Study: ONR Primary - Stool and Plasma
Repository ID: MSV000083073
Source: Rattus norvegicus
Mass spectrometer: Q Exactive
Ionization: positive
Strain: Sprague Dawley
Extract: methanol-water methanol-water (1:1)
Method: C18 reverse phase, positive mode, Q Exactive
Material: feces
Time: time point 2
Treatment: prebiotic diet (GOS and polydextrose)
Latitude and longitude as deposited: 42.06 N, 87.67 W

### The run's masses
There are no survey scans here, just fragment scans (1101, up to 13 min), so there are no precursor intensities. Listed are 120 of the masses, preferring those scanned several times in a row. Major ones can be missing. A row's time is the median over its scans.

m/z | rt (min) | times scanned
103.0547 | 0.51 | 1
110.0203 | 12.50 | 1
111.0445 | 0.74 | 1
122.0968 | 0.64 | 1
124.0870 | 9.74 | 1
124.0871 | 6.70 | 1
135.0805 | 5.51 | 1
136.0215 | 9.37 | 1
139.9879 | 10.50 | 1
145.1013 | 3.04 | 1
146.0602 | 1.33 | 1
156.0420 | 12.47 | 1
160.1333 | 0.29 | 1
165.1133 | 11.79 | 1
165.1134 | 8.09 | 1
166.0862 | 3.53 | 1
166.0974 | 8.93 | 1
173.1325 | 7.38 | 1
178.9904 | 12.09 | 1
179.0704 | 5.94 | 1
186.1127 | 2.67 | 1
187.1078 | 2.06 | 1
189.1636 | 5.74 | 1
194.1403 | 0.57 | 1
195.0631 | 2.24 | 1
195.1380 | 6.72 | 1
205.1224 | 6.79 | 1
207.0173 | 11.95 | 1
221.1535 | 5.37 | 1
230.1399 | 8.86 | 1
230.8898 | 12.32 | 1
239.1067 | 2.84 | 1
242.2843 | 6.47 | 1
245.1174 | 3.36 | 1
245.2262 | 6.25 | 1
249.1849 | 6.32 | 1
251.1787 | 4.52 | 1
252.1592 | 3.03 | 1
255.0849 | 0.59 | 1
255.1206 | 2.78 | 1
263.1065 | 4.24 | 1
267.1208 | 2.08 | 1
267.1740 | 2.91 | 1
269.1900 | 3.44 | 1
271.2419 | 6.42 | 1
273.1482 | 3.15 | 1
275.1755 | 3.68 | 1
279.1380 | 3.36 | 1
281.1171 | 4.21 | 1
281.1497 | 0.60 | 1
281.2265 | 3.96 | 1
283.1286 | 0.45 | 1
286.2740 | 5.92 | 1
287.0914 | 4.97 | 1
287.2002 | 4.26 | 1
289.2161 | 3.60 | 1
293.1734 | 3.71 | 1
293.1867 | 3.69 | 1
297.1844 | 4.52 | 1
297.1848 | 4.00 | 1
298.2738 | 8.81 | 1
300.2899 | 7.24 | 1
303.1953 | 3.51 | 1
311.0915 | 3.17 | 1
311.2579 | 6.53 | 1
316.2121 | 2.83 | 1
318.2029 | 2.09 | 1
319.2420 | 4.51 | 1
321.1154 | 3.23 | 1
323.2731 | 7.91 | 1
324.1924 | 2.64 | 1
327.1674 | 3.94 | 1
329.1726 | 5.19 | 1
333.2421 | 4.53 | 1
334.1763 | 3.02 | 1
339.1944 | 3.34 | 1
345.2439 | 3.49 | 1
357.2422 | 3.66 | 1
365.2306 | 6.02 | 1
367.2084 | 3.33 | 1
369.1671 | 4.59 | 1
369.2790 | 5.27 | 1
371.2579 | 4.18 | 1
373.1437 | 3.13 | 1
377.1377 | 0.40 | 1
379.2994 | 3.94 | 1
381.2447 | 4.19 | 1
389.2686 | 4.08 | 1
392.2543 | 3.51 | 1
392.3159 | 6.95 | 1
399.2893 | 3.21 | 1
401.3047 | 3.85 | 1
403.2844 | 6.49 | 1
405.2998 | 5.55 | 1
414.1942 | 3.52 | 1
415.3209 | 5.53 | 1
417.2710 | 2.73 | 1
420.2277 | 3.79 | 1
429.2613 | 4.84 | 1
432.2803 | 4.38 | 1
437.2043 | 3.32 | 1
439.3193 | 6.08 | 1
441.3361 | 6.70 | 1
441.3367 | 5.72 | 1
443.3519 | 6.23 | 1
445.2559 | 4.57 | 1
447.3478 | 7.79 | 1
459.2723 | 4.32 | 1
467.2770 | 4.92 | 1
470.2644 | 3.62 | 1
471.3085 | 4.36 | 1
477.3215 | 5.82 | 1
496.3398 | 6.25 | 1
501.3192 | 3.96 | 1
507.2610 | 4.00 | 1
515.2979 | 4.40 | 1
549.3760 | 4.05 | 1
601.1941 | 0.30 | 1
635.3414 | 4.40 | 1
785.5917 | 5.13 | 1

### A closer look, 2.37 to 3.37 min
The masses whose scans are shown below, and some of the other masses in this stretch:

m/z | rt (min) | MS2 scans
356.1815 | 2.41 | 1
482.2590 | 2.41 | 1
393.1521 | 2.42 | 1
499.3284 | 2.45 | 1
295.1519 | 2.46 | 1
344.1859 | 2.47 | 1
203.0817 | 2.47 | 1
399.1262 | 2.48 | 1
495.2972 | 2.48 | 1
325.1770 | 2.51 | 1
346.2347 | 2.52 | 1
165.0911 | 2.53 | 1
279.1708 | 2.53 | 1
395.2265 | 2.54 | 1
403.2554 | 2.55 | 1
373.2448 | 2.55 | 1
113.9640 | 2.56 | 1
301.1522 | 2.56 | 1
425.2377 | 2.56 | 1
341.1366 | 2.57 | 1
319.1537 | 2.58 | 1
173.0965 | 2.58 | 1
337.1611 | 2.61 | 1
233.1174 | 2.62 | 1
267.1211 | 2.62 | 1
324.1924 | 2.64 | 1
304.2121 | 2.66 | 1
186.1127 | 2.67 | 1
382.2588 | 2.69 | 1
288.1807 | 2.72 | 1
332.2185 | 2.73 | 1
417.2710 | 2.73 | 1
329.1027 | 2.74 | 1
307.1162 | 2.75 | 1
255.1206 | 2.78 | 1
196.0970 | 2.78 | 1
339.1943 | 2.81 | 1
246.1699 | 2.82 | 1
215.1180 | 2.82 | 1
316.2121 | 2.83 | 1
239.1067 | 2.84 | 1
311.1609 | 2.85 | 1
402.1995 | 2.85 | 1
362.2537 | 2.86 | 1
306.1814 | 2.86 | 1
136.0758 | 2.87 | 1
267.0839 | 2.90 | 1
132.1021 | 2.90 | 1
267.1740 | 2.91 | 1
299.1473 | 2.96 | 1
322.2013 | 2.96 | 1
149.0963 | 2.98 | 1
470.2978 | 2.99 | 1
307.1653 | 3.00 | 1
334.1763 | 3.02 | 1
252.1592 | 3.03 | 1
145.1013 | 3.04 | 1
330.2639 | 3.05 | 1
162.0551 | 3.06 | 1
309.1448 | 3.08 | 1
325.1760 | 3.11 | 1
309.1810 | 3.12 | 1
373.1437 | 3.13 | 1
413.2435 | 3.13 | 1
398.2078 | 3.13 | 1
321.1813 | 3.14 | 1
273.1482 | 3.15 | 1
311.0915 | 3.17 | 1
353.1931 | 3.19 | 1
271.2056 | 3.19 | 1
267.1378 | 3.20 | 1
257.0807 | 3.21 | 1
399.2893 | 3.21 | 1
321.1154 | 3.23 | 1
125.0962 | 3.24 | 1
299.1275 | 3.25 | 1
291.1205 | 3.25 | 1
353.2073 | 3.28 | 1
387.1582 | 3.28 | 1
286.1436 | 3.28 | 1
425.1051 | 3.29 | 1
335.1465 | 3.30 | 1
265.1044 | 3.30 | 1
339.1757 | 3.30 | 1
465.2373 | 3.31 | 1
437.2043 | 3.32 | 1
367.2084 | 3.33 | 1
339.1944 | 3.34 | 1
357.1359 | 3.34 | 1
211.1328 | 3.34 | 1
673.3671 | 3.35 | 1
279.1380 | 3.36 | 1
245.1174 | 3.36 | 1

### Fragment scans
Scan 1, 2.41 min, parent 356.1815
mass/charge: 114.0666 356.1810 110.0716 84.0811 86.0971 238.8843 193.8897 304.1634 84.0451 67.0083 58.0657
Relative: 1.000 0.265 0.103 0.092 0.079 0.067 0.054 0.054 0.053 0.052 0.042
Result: Candidate ion formulas, none certain: C16H26N3O6+, score 0.70. If right, neutral C16H25N3O6, [M+H]+. Under C16H26N3O6+: fragment formulas: 114.0666 C4H8N3O+, 110.0716 C5H8N3+, 86.0971 C5H12N+, 84.0811 C5H10N+, 84.0451 C4H6NO+, 58.0657 C3H8N+.

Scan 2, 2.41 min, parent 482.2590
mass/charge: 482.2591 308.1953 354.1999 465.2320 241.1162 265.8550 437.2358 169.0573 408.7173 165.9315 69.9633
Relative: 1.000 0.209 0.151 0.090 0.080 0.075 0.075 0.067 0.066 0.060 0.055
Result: Likely formula C20H37N5O7 ([M+Na]+, ion C20H37N5NaO7+). A better scan would help confirm this. Confidence 0.90.
Peaks: m/z 482.2591 precursor | m/z 465.2320 C20H34N4NaO7+ (loss of NH3) | m/z 437.2358 C19H34N4NaO6+ (loss of CH3NO) | m/z 308.1953 C14H27N3NaO3+ (loss of C6H10N2O4) | m/z 241.1162 C9H18N2NaO4+

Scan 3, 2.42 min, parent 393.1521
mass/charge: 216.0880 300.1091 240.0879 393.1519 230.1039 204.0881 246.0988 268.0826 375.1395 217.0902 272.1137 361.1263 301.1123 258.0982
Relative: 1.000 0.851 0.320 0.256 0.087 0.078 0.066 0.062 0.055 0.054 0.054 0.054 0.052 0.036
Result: Tentatively COC(=O)NC(C(=O)OC)C(O)Cc1c(C)nc2n(C)c3nc[nH]c3c(=O)n12 (C16H20N6O6, [M+H]+). Confidence 0.67.
Peaks: m/z 393.1519 precursor | m/z 361.1263 C15H17N6O5+ (loss of CH4O) | m/z 300.1091 C14H14N5O3+ (loss of C2H7NO3) | m/z 246.0988 C11H12N5O2+ (loss of C5H9NO4) | m/z 230.1039 C11H12N5O+ (loss of C5H9NO5) | m/z 216.0880 C10H10N5O+ (loss of C6H11NO5) | m/z 204.0881 C9H10N5O+ (loss of C7H11NO5)
Chance of each structure for C16H20N6O6 [M+H]+: COC(=O)NC(C(=O)OC)C(O)Cc1c(C)nc2n(C)c3nc[nH]c3c(=O)n12: 67% | COC(=O)NC(CC(O)c1c(C)nc2n(C)c3nc[nH]c3c(=O)n12)C(=O)OC (in silico): 3% | none of these: 30%

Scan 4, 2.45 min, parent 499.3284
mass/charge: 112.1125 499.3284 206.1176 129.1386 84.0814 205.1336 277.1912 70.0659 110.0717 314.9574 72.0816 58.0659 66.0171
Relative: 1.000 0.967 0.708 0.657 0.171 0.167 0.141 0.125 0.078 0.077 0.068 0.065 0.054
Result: [M+H]+ of C28H42N4O4; a weak lead is O=C(CCc1ccccc1O)NCCCNCCCCNCCCNC(=O)CCc1ccccc1O or something close to it. Confidence 0.51.
Peaks: m/z 499.3284 precursor | m/z 277.1912 C16H25N2O2+ | m/z 206.1176 C12H16NO2+ | m/z 205.1336 C12H17N2O+ | m/z 129.1386 C7H17N2+ | m/z 112.1125 C7H14N+ | m/z 110.0717 C5H8N3+ | m/z 84.0814 C5H10N+ | m/z 72.0816 C4H10N+ | m/z 70.0659 C4H8N+ | m/z 58.0659 C3H8N+
Chance of each structure for C28H42N4O4 [M+H]+: O=C(CCc1ccccc1O)NCCCNCCCCNCCCNC(=O)CCc1ccccc1O: 17% | NCCCNCCCCN(CCCNC(=O)CCc1ccc(O)cc1)C(=O)CCc1ccc(O)cc1 (in silico): 7% | O=C(CCc1ccc(O)cc1)NCCCNCCCCNCCCNC(=O)CCc1ccc(O)cc1: 4% | none of these: 72%

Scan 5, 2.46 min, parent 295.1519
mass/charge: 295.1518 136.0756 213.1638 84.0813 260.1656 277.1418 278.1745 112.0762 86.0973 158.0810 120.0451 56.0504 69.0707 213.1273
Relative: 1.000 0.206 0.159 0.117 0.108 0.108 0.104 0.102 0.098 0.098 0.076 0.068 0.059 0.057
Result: Mass differences fit H2O to 277.1418. By mass alone: 136.0756 C8H10NO+, 112.0762 C6H10NO+, 84.0813 C5H10N+. Commonly read as 136.0756 (tyrosine immonium), 84.0813 (lysine or pipecolate immonium), though other structures fit.

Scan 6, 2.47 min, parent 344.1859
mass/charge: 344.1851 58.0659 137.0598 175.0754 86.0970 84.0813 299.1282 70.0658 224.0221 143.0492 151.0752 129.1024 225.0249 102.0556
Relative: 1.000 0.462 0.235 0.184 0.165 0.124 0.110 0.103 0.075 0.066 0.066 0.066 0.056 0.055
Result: Likely Tembetarine, COc1ccc(CC2c3cc(O)c(OC)cc3CC[N+]2(C)C)cc1O or a close isomer (C20H26NO4, [M]+). Confidence 0.86.
Peaks: m/z 344.1851 precursor | m/z 299.1282 C18H19O4+ (loss of C2H7N) | m/z 175.0754 C11H11O2+ (loss of C9H15NO2) | m/z 151.0752 C9H11O2+ (loss of C11H15NO2) | m/z 143.0492 C10H7O+ | m/z 137.0598 C8H9O2+ | m/z 102.0556 C4H8NO2+ | m/z 86.0970 C5H12N+ | m/z 84.0813 C5H10N+ | m/z 70.0658 C4H8N+ | m/z 58.0659 C3H8N+
Chance of each structure for C20H26NO4 [M]+: Tembetarine, COc1ccc(CC2c3cc(O)c(OC)cc3CC[N+]2(C)C)cc1O: 9% | COc1cc(CC2c3cc(O)c(OC)cc3CC[N+]2(C)C)ccc1O: 9% | COc1ccc(CC2c3cc(OC)c(O)cc3CC[N+]2(C)C)cc1O: 3% | none of these: 79%

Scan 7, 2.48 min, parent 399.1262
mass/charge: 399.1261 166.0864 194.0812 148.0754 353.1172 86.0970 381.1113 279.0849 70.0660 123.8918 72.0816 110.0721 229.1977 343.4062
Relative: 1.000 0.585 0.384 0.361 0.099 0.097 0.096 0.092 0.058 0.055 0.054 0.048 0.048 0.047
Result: [M+Na]+ of C17H20N4O6, probably Riboflavin, Cc1cc2nc3c(=O)[nH]c(=O)nc-3n(CC(O)C(O)C(O)CO)c2cc1C. Confidence 0.85.
Peaks: m/z 399.1261 precursor | m/z 194.0812 C10H12NO3+ | m/z 166.0864 C9H12NO2+ | m/z 148.0754 C9H10NO+ | m/z 110.0721 C5H8N3+ | m/z 86.0970 C5H12N+ | m/z 72.0816 C4H10N+ | m/z 70.0660 C4H8N+
Chance of each structure for C17H20N4O6 [M+Na]+: Riboflavin, Cc1cc2nc3c(=O)[nH]c(=O)nc-3n(CC(O)C(O)C(O)CO)c2cc1C: 85% | none of these: 15%

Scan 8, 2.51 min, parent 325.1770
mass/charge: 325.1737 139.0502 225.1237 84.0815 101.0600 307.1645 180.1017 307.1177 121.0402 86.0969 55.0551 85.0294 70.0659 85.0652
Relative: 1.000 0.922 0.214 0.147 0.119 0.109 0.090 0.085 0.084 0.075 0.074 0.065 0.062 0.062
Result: Candidate ion formulas, none certain: C16H25N2O5+, score 0.54. If right, neutral C16H24N2O5, [M+H]+. Under C16H25N2O5+: fragments: 307.1645 C16H23N2O4+, 225.1237 C11H17N2O3+, 180.1017 C10H14NO2+, 139.0502 C6H7N2O2+, 121.0402 C6H5N2O+, 101.0600 C5H9O2+, 86.0969 C5H12N+, 85.0652 C5H9O+, 85.0294 C4H5O2+, 84.0815 C5H10N+, 70.0659 C4H8N+, 55.0551 C4H7+.

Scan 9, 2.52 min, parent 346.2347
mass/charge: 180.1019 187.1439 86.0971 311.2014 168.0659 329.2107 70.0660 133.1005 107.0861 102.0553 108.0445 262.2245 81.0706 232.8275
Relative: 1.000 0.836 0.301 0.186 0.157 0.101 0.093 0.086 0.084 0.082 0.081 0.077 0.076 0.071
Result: Likely formula C16H31N3O5 ([M+H]+, ion C16H32N3O5+). A better scan would help confirm this. Confidence 0.84.
Peaks: m/z 187.1439 C9H19N2O2+ (loss of C7H13NO3) | m/z 180.1019 C10H14NO2+ | m/z 168.0659 C8H10NO3+ | m/z 133.1005 C10H13+ | m/z 108.0445 C6H6NO+ | m/z 107.0861 C8H11+ | m/z 102.0553 C4H8NO2+ | m/z 86.0971 C5H12N+ | m/z 81.0706 C6H9+ | m/z 70.0660 C4H8N+

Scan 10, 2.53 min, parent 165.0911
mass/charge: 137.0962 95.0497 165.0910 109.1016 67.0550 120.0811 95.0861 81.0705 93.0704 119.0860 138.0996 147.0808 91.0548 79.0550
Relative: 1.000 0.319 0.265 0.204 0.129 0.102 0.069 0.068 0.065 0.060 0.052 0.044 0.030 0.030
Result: Mass differences fit CO to 137.0962. Candidate ion formulas, none certain: C10H13O2+, score 0.90. Under C10H13O2+: peaks explained: 147.0808 C10H11O+, 137.0962 C9H13O+, 119.0860 C9H11+, 109.1016 C8H13+, 95.0861 C7H11+, 95.0497 C6H7O+, 93.0704 C7H9+, 81.0705 C6H9+, 67.0550 C5H7+.

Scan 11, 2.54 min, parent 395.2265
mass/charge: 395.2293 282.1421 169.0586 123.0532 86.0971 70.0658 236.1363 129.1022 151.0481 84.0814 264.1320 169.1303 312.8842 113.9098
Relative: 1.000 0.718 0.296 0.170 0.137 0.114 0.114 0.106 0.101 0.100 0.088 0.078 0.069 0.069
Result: Likely formula C17H32N4O5 ([M+Na]+, ion C17H32N4NaO5+). Confidence 0.94.
Peaks: m/z 395.2293 precursor | m/z 282.1421 C11H21N3NaO4+ (loss of C6H11NO) | m/z 264.1320 C11H19N3NaO3+ (loss of C6H13NO2) | m/z 236.1363 C10H19N3NaO2+ (loss of C7H13NO3) | m/z 169.0586 C5H10N2NaO3+ | m/z 151.0481 C5H8N2NaO2+ | m/z 129.1022 C6H13N2O+ | m/z 123.0532 C4H8N2NaO+ | m/z 86.0971 C5H12N+ | m/z 84.0814 C5H10N+ | m/z 70.0658 C4H8N+

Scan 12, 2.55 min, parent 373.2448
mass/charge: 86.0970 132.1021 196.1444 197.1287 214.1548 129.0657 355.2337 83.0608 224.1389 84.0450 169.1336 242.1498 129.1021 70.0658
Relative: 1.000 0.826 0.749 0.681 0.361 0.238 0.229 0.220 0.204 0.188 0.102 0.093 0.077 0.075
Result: Comes out with scan 11, and the two masses fit one molecule, C17H32N4O5, as [M+Na]+ there and [M+H]+ here. That would make the ion C17H33N4O5+.
Peaks: m/z 355.2337 C17H31N4O4+ (loss of H2O) | m/z 242.1498 C11H20N3O3+ (loss of C6H13NO2) | m/z 224.1389 C11H18N3O2+ (loss of C6H15NO3) | m/z 214.1548 C10H20N3O2+ (loss of C7H13NO3) | m/z 197.1287 C10H17N2O2+ (loss of C7H16N2O3) | m/z 196.1444 C10H18N3O+ (loss of C7H15NO4) | m/z 169.1336 C9H17N2O+ | m/z 132.1021 C6H14NO2+ | m/z 129.1021 C6H13N2O+ | m/z 129.0657 C5H9N2O2+ | m/z 86.0970 C5H12N+ | m/z 84.0450 C4H6NO+ | m/z 83.0608 C4H7N2+ | m/z 70.0658 C4H8N+
Chance of each structure for C17H32N4O5 [M+H]+: Gln-Ile-Leu, CCC(C)C(NC(=O)C(N)CCC(N)=O)C(=O)NC(CC(C)C)C(=O)O: 8% | Gln-Leu-Ile, CCC(C)C(NC(=O)C(CC(C)C)NC(=O)C(N)CCC(N)=O)C(=O)O: 5% | Gln-Leu-Leu, CC(C)CC(NC(=O)C(CC(C)C)NC(=O)C(N)CCC(N)=O)C(=O)O: 5% | none of these: 82%

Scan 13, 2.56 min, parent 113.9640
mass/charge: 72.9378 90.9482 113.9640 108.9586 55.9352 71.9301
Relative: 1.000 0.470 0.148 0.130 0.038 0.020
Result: Likely iron adduct ion: FeC2H4NO+. Confidence 0.97.

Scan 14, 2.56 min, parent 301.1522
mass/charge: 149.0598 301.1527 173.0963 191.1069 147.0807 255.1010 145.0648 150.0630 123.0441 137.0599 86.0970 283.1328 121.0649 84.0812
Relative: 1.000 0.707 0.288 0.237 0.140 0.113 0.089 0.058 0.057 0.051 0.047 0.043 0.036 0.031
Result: Tentative composition C15H22N2NaO3+. A better scan would help confirm this. Confidence 0.77.
Peaks: m/z 301.1527 precursor | m/z 191.1069 C12H15O2+ (loss of C3H7N2NaO) | m/z 173.0963 C12H13O+ (loss of C3H9N2NaO2) | m/z 149.0598 C9H9O2+ (loss of C6H13N2NaO) | m/z 147.0807 C10H11O+ (loss of C5H11N2NaO2) | m/z 145.0648 C10H9O+ (loss of C5H13N2NaO2) | m/z 137.0599 C8H9O2+ (loss of C7H13N2NaO) | m/z 123.0441 C7H7O2+ (loss of C8H15N2NaO) | m/z 86.0970 C5H12N+
Chance of each structure for C15H22N2O3 [M+Na]+: tolycaine, CCN(CC)CC(=O)Nc1c(C)cccc1C(=O)OC: 22% | none of these: 78%

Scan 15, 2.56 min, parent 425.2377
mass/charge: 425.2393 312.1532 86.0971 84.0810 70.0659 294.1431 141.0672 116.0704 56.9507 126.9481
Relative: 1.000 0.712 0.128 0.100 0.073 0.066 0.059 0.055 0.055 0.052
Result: Likely formula C18H34N4O6 ([M+Na]+, ion C18H34N4NaO6+). A better scan would help confirm this. Confidence 0.89.
Peaks: m/z 425.2393 precursor | m/z 312.1532 C12H23N3NaO5+ (loss of C6H11NO) | m/z 294.1431 C12H21N3NaO4+ (loss of C6H13NO2) | m/z 116.0704 C5H10NO2+ | m/z 86.0971 C5H12N+ | m/z 84.0810 C5H10N+ | m/z 70.0659 C4H8N+

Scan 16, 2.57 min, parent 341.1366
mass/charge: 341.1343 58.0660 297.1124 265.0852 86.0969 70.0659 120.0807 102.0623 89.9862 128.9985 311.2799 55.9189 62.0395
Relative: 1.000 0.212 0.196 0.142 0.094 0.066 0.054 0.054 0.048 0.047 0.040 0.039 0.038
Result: By mass alone: 120.0807 C8H10N+, 86.0969 C5H12N+. Commonly read as 120.0807 (phenylalanine immonium), 86.0969 (leucine or isoleucine immonium), though other structures fit.

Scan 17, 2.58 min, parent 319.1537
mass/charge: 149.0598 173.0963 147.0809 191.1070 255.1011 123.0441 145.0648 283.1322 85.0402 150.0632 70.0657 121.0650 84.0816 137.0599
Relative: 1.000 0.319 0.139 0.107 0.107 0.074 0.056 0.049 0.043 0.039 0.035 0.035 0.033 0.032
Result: Tentative composition C18H23O5+. Confidence 0.70.
Peaks: m/z 283.1322 C18H19O3+ (loss of 2 H2O) | m/z 255.1011 C16H15O3+ | m/z 191.1070 C12H15O2+ (loss of C6H8O3) | m/z 173.0963 C12H13O+ (loss of C6H10O4) | m/z 149.0598 C9H9O2+ (loss of C9H14O3) | m/z 147.0809 C10H11O+ (loss of C8H12O4) | m/z 145.0648 C10H9O+ (loss of C8H14O4) | m/z 123.0441 C7H7O2+ (loss of C11H16O3)

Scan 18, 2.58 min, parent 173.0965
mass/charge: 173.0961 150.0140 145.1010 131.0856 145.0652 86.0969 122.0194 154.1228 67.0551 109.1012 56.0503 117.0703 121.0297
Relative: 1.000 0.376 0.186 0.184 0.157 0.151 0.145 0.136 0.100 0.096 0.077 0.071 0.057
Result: Mass differences fit CO to 145.1010, C2H4 to 145.0652, C2H2O to 131.0856. By mass alone: 145.1010 C11H13+, 131.0856 C10H11+, 117.0703 C9H9+, 109.1012 C8H13+.

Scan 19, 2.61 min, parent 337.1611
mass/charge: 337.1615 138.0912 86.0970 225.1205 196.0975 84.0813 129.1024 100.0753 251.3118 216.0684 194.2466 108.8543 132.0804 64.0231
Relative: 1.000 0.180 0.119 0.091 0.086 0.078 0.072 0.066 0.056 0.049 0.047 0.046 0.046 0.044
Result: By mass alone: 138.0912 C8H12NO+, 132.0804 C9H10N+, 129.1024 C6H13N2O+, 86.0970 C5H12N+, 84.0813 C5H10N+. Commonly read as 86.0970 (leucine or isoleucine immonium), 84.0813 (lysine or pipecolate immonium), though other structures fit. Candidate ion formulas, none certain: C13H25N2O8+, score 0.45.

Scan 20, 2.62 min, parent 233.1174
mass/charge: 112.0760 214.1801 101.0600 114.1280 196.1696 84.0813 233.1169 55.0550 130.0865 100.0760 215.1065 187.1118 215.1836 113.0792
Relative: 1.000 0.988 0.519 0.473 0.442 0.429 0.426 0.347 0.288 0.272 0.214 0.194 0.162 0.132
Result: Mass differences fit H2O to 215.1065, CH2O2 to 187.1118. By mass alone: 114.1280 C7H16N+, 112.0760 C6H10NO+, 101.0600 C5H9O2+, 100.0760 C5H10NO+, 84.0813 C5H10N+. Commonly read as 84.0813 (lysine or pipecolate immonium), though other structures fit.

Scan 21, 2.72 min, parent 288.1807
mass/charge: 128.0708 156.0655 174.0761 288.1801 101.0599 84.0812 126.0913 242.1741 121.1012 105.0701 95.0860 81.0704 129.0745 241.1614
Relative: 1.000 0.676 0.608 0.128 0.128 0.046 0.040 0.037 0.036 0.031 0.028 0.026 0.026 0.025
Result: Likely formula C14H25NO5 ([M+H]+, ion C14H26NO5+). Confidence 0.90. Likely class: Carboxylic acids and derivatives.
Peaks: m/z 288.1801 precursor | m/z 174.0761 C7H12NO4+ (loss of C7H14O) | m/z 156.0655 C7H10NO3+ (loss of C7H16O2) | m/z 128.0708 C6H10NO2+ (loss of C8H16O3) | m/z 126.0913 C7H12NO+ (loss of C7H14O4) | m/z 101.0599 C5H9O2+ (loss of C9H17NO3) | m/z 84.0812 C5H10N+

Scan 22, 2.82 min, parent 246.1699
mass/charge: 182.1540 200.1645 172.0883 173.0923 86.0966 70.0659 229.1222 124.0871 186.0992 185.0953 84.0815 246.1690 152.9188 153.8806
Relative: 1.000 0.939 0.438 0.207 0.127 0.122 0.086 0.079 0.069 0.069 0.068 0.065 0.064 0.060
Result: The ion is C12H24NO4+. Confidence 1.00.
Peaks: m/z 246.1690 precursor | m/z 200.1645 C11H22NO2+ (loss of CH2O2) | m/z 182.1540 C11H20NO+ (loss of CH2O2 + H2O) | m/z 86.0966 C5H12N+ (loss of C7H12O4) | m/z 84.0815 C5H10N+ (loss of C7H14O4) | m/z 70.0659 C4H8N+ (loss of C8H16O4)

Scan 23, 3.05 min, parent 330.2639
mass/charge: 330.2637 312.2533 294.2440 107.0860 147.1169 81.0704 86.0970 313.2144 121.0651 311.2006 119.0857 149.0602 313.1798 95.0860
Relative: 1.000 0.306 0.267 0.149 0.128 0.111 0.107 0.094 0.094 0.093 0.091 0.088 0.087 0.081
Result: Likely formula C18H35NO4 ([M+H]+, ion C18H36NO4+). Confidence 0.82.
Peaks: m/z 330.2637 precursor | m/z 312.2533 C18H34NO3+ (loss of H2O) | m/z 294.2440 C18H32NO2+ (loss of 2 H2O) | m/z 149.0602 C9H9O2+ | m/z 147.1169 C11H15+ | m/z 121.0651 C8H9O+ | m/z 119.0857 C9H11+ | m/z 107.0860 C8H11+ | m/z 95.0860 C7H11+ | m/z 86.0970 C5H12N+ | m/z 81.0704 C6H9+

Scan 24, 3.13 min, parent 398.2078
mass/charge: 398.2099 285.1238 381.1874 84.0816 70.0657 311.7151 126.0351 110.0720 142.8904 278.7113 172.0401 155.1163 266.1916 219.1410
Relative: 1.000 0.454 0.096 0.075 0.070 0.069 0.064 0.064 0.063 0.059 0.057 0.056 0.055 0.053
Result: Tentative composition C22H28N3O4+. Another ion of the same compound would help confirm this. Confidence 0.51.
Peaks: m/z 398.2099 precursor | m/z 285.1238 C16H17N2O3+ (loss of C6H11NO) | m/z 266.1916 C19H24N+ (loss of C3H4N2O4) | m/z 172.0401 C10H6NO2+ | m/z 110.0720 C5H8N3+ | m/z 84.0816 C5H10N+ | m/z 70.0657 C4H8N+

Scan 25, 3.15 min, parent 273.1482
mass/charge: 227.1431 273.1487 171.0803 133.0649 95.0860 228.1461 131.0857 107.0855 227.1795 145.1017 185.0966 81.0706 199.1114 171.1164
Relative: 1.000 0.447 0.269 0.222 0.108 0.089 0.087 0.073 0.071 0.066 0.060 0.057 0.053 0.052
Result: The ion is C17H21O3+. Confidence 1.00.
Peaks: m/z 273.1487 precursor | m/z 227.1431 C16H19O+ (loss of CH2O2) | m/z 199.1114 C14H15O+ (loss of C3H6O2) | m/z 185.0966 C13H13O+ (loss of C4H8O2) | m/z 171.1164 C13H15+ (loss of C4H6O3) | m/z 171.0803 C12H11O+ (loss of C5H10O2) | m/z 145.1017 C11H13+ (loss of C6H8O3) | m/z 133.0649 C9H9O+ (loss of C8H12O2) | m/z 131.0857 C10H11+ (loss of C7H10O3) | m/z 107.0855 C8H11+ (loss of C9H10O3) | m/z 95.0860 C7H11+ (loss of C10H10O3) | m/z 81.0706 C6H9+ (loss of C11H12O3)

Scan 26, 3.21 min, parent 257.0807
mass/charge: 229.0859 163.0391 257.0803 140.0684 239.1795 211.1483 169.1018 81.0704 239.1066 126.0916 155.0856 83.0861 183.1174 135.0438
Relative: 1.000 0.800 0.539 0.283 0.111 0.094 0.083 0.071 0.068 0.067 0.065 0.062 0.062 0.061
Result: The ion is C15H13O4+. Confidence 1.00.
Peaks: m/z 257.0803 precursor | m/z 229.0859 C14H13O3+ (loss of CO) | m/z 169.1018 C13H13+ (loss of C2O4) | m/z 163.0391 C9H7O3+ (loss of C6H6O) | m/z 155.0856 C12H11+ (loss of C3H2O4) | m/z 135.0438 C8H7O2+ (loss of C7H6O2)

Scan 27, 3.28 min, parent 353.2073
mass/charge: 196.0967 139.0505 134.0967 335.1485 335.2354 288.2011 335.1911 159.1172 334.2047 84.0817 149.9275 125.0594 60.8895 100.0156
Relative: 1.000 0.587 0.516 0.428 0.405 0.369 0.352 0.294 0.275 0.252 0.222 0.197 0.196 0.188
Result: By mass alone: 159.1172 C12H15+, 139.0505 C6H7N2O2+, 134.0967 C9H12N+. Candidate ion formulas, none certain: C18H29N2O5+, score 0.12.

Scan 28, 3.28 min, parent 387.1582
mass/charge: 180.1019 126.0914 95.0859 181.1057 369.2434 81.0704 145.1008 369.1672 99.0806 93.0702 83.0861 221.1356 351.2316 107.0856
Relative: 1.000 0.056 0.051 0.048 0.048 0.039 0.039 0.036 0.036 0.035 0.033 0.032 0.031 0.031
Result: Tentative composition C17H27N2O6S+. A better scan would help confirm this. Confidence 0.80.
Peaks: m/z 180.1019 C10H14NO2+ | m/z 126.0914 C7H12NO+ | m/z 95.0859 C7H11+

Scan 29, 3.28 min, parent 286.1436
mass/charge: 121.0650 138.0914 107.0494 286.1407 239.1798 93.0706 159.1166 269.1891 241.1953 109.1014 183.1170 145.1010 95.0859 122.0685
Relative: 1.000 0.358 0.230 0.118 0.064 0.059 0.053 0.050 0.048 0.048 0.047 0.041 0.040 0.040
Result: Tentatively 3-(4-hydroxyphenyl)-N-[2-(4-hydroxyphenyl)ethyl]propanamide, O=C(CCc1ccc(O)cc1)NCCc1ccc(O)cc1 (C17H19NO3, [M+H]+). Confidence 0.69.
Peaks: m/z 286.1407 precursor | m/z 183.1170 C14H15+ (loss of C3H5NO3) | m/z 159.1166 C12H15+ (loss of C5H5NO3) | m/z 145.1010 C11H13+ (loss of C6H7NO3) | m/z 138.0914 C8H12NO+ (loss of C9H8O2) | m/z 121.0650 C8H9O+ (loss of C9H11NO2) | m/z 109.1014 C8H13+ (loss of C9H7NO3) | m/z 107.0494 C7H7O+ (loss of C10H13NO2) | m/z 95.0859 C7H11+ (loss of C10H9NO3) | m/z 93.0706 C7H9+ (loss of C10H11NO3)
Chance of each structure for C17H19NO3 [M+H]+: 3-(4-hydroxyphenyl)-N-[2-(4-hydroxyphenyl)ethyl]propanamide, O=C(CCc1ccc(O)cc1)NCCc1ccc(O)cc1: 69% | none of these: 31%

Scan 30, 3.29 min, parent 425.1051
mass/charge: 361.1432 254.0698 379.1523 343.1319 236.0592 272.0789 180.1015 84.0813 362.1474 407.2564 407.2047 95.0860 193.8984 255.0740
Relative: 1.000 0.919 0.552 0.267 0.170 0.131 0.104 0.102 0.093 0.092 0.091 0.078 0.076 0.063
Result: By mass alone: 95.0860 C7H11+, 84.0813 C5H10N+.

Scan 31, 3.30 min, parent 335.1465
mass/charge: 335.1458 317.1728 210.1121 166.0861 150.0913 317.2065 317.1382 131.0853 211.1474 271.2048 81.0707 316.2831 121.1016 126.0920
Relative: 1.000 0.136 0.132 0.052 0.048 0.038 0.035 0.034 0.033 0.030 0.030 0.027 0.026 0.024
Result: By mass alone: 150.0913 C9H12NO+, 131.0853 C10H11+, 126.0920 C7H12NO+, 121.1016 C9H13+.

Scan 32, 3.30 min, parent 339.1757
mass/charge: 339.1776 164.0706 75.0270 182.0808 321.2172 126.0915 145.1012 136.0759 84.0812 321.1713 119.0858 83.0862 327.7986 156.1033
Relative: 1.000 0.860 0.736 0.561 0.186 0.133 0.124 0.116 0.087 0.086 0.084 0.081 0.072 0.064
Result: By mass alone: 145.1012 C11H13+, 136.0759 C8H10NO+, 126.0915 C7H12NO+, 119.0858 C9H11+, 84.0812 C5H10N+, 83.0862 C6H11+.

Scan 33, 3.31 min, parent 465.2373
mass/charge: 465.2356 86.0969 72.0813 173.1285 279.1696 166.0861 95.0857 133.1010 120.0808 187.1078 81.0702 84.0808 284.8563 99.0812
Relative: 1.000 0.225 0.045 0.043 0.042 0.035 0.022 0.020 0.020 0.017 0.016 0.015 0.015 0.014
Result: By mass alone: 173.1285 C8H17N2O2+, 133.1010 C10H13+, 120.0808 C8H10N+, 99.0812 C6H11O+, 95.0857 C7H11+, 86.0969 C5H12N+, 84.0808 C5H10N+, 81.0702 C6H9+, 72.0813 C4H10N+. Commonly read as 86.0969 (leucine or isoleucine immonium), though other structures fit. Candidate ion formulas, none certain: C27H33N2O5+, score 0.15.

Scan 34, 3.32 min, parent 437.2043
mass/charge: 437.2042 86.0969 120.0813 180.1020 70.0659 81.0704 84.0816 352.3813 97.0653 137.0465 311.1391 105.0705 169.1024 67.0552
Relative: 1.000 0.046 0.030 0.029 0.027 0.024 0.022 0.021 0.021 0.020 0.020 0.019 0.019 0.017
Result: Likely formula C23H30N2O5 ([M+Na]+, ion C23H30N2NaO5+). Another ion of the same compound would help confirm this. Confidence 0.92.
Peaks: m/z 437.2042 precursor | m/z 311.1391 C18H19N2O3+ (loss of C5H11NaO2) | m/z 180.1020 C10H14NO2+ | m/z 137.0465 C7H7NO2+• | m/z 120.0813 C8H10N+ | m/z 105.0705 C8H9+ | m/z 97.0653 C6H9O+ | m/z 86.0969 C5H12N+ | m/z 84.0816 C5H10N+ | m/z 81.0704 C6H9+ | m/z 70.0659 C4H8N+ | m/z 67.0552 C5H7+

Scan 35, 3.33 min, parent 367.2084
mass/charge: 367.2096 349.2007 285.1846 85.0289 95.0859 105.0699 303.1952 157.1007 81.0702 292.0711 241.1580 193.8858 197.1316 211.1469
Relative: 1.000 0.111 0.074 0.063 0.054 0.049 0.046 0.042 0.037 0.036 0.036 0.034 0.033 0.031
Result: By mass alone: 105.0699 C8H9+, 95.0859 C7H11+, 85.0289 C4H5O2+, 81.0702 C6H9+.

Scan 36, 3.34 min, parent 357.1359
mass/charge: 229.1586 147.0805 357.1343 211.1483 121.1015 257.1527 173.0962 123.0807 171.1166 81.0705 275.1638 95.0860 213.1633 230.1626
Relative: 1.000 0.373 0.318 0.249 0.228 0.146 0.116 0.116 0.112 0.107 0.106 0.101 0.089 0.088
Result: Likely formula C17H24O6S ([M+H]+, ion C17H25O6S+). Confidence 0.71.
Peaks: m/z 357.1343 precursor | m/z 275.1638 C17H23O3+ (loss of H2O3S) | m/z 229.1586 C16H21O+ (loss of CH4O5S) | m/z 213.1633 C16H21+ (loss of CH4O6S) | m/z 211.1483 C16H19+ | m/z 173.0962 C12H13O+ (loss of C5H12O5S) | m/z 171.1166 C13H15+ (loss of C4H10O6S) | m/z 147.0805 C10H11O+ | m/z 123.0807 C8H11O+ | m/z 121.1015 C9H13+ | m/z 95.0860 C7H11+ | m/z 81.0705 C6H9+

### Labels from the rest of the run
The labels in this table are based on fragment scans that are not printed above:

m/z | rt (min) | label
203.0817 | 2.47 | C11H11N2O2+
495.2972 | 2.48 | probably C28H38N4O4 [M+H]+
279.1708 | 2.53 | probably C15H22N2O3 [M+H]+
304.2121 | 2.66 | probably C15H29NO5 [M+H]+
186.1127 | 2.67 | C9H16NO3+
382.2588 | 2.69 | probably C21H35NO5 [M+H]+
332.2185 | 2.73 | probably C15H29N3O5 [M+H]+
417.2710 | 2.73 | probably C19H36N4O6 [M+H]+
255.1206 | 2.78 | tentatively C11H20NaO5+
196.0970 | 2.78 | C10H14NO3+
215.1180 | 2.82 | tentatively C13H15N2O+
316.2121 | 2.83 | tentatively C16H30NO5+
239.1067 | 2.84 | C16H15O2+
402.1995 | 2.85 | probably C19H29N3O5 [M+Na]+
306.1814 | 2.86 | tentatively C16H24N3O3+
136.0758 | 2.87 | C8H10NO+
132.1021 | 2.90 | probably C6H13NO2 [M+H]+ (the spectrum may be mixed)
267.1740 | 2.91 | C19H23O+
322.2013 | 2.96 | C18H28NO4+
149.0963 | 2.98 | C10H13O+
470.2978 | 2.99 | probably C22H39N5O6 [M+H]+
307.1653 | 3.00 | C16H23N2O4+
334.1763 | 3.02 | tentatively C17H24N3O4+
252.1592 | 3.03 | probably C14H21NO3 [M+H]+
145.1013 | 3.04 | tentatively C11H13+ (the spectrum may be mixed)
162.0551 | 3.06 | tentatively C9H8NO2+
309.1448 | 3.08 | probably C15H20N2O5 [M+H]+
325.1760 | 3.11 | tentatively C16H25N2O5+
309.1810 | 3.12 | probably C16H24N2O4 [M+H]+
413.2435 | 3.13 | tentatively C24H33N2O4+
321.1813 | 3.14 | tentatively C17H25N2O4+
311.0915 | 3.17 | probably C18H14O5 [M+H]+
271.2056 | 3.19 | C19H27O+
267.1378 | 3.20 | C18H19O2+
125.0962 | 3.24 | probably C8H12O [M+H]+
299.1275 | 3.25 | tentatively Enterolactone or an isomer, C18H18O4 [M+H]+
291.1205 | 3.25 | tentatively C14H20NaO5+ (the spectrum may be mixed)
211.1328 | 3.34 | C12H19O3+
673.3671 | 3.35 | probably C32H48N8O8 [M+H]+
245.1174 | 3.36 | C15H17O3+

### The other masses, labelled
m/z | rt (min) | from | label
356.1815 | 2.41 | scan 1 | unassigned
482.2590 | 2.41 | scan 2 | probably C20H37N5O7 [M+Na]+
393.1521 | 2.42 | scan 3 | tentatively COC(=O)NC(C(=O)OC)C(O)Cc1c(C)nc2n(C)c3nc[nH]c3c(=O)n12, C16H20N6O6 [M+H]+
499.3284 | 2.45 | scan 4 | tentatively O=C(CCc1ccccc1O)NCCCNCCCCNCCCNC(=O)CCc1ccccc1O or an isomer, C28H42N4O4 [M+H]+
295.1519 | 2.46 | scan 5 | unassigned
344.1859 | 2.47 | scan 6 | likely Tembetarine or an isomer, C20H26NO4 [M]+
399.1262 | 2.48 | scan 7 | likely Riboflavin, C17H20N4O6 [M+Na]+
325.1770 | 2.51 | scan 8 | unassigned
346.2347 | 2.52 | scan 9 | probably C16H31N3O5 [M+H]+
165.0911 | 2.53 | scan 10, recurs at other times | unassigned (perhaps background, or a peak's tail)
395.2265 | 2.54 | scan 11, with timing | probably [M+Na]+ of the molecule that gives 373.2448 (C17H32N4O5)
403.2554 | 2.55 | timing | probably [M+H]+ of the molecule that gives 425.2377 (C18H34N4O6)
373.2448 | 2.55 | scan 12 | probably C17H32N4O5 [M+H]+
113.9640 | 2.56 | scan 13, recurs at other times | probably an iron adduct ion (perhaps background, or a peak's tail)
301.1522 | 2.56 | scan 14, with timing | probably [M+Na]+ of the molecule that gives 279.1708 (C15H22N2O3)
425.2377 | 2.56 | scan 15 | probably C18H34N4O6 [M+Na]+
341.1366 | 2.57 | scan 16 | unassigned
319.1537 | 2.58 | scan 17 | tentatively C18H23O5+
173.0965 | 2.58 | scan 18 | unassigned
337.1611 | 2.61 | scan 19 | unassigned
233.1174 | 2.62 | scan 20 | unassigned
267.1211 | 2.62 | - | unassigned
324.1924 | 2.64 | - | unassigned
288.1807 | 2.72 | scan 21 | probably C14H25NO5 [M+H]+
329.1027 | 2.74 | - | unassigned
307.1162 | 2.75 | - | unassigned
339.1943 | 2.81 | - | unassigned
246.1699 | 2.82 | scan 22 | C12H24NO4+
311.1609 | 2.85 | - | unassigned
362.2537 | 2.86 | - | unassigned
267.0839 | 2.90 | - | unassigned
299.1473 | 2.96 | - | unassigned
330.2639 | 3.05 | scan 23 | probably C18H35NO4 [M+H]+
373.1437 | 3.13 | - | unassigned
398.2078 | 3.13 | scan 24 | tentatively C22H28N3O4+
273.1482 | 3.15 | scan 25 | C17H21O3+
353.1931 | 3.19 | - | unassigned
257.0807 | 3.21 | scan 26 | C15H13O4+
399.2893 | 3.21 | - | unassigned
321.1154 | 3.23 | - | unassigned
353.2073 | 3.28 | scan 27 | unassigned
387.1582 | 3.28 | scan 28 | tentatively C17H27N2O6S+
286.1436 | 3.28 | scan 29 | tentatively 3-(4-hydroxyphenyl)-N-[2-(4-hydroxyphenyl)ethyl]propanamide, C17H19NO3 [M+H]+
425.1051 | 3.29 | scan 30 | unassigned
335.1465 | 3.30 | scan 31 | unassigned
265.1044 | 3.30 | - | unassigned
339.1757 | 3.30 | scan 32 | unassigned
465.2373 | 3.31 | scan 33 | unassigned
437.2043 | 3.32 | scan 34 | probably C23H30N2O5 [M+Na]+
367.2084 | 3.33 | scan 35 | unassigned
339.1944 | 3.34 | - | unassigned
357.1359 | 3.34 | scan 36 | probably C17H24O6S [M+H]+
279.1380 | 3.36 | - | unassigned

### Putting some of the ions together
- At 2.53 min, 2 masses probably come from one molecule, C15H22N2O3: 279.1708 [M+H]+ and 301.1522 [M+Na]+.
- At 2.55 min, 2 masses probably come from one molecule, C17H32N4O5: 373.2448 [M+H]+ and 395.2265 [M+Na]+.
- At 2.56 min, 2 masses probably come from one molecule, C18H34N4O6: 425.2377 [M+Na]+ and 403.2554 [M+H]+.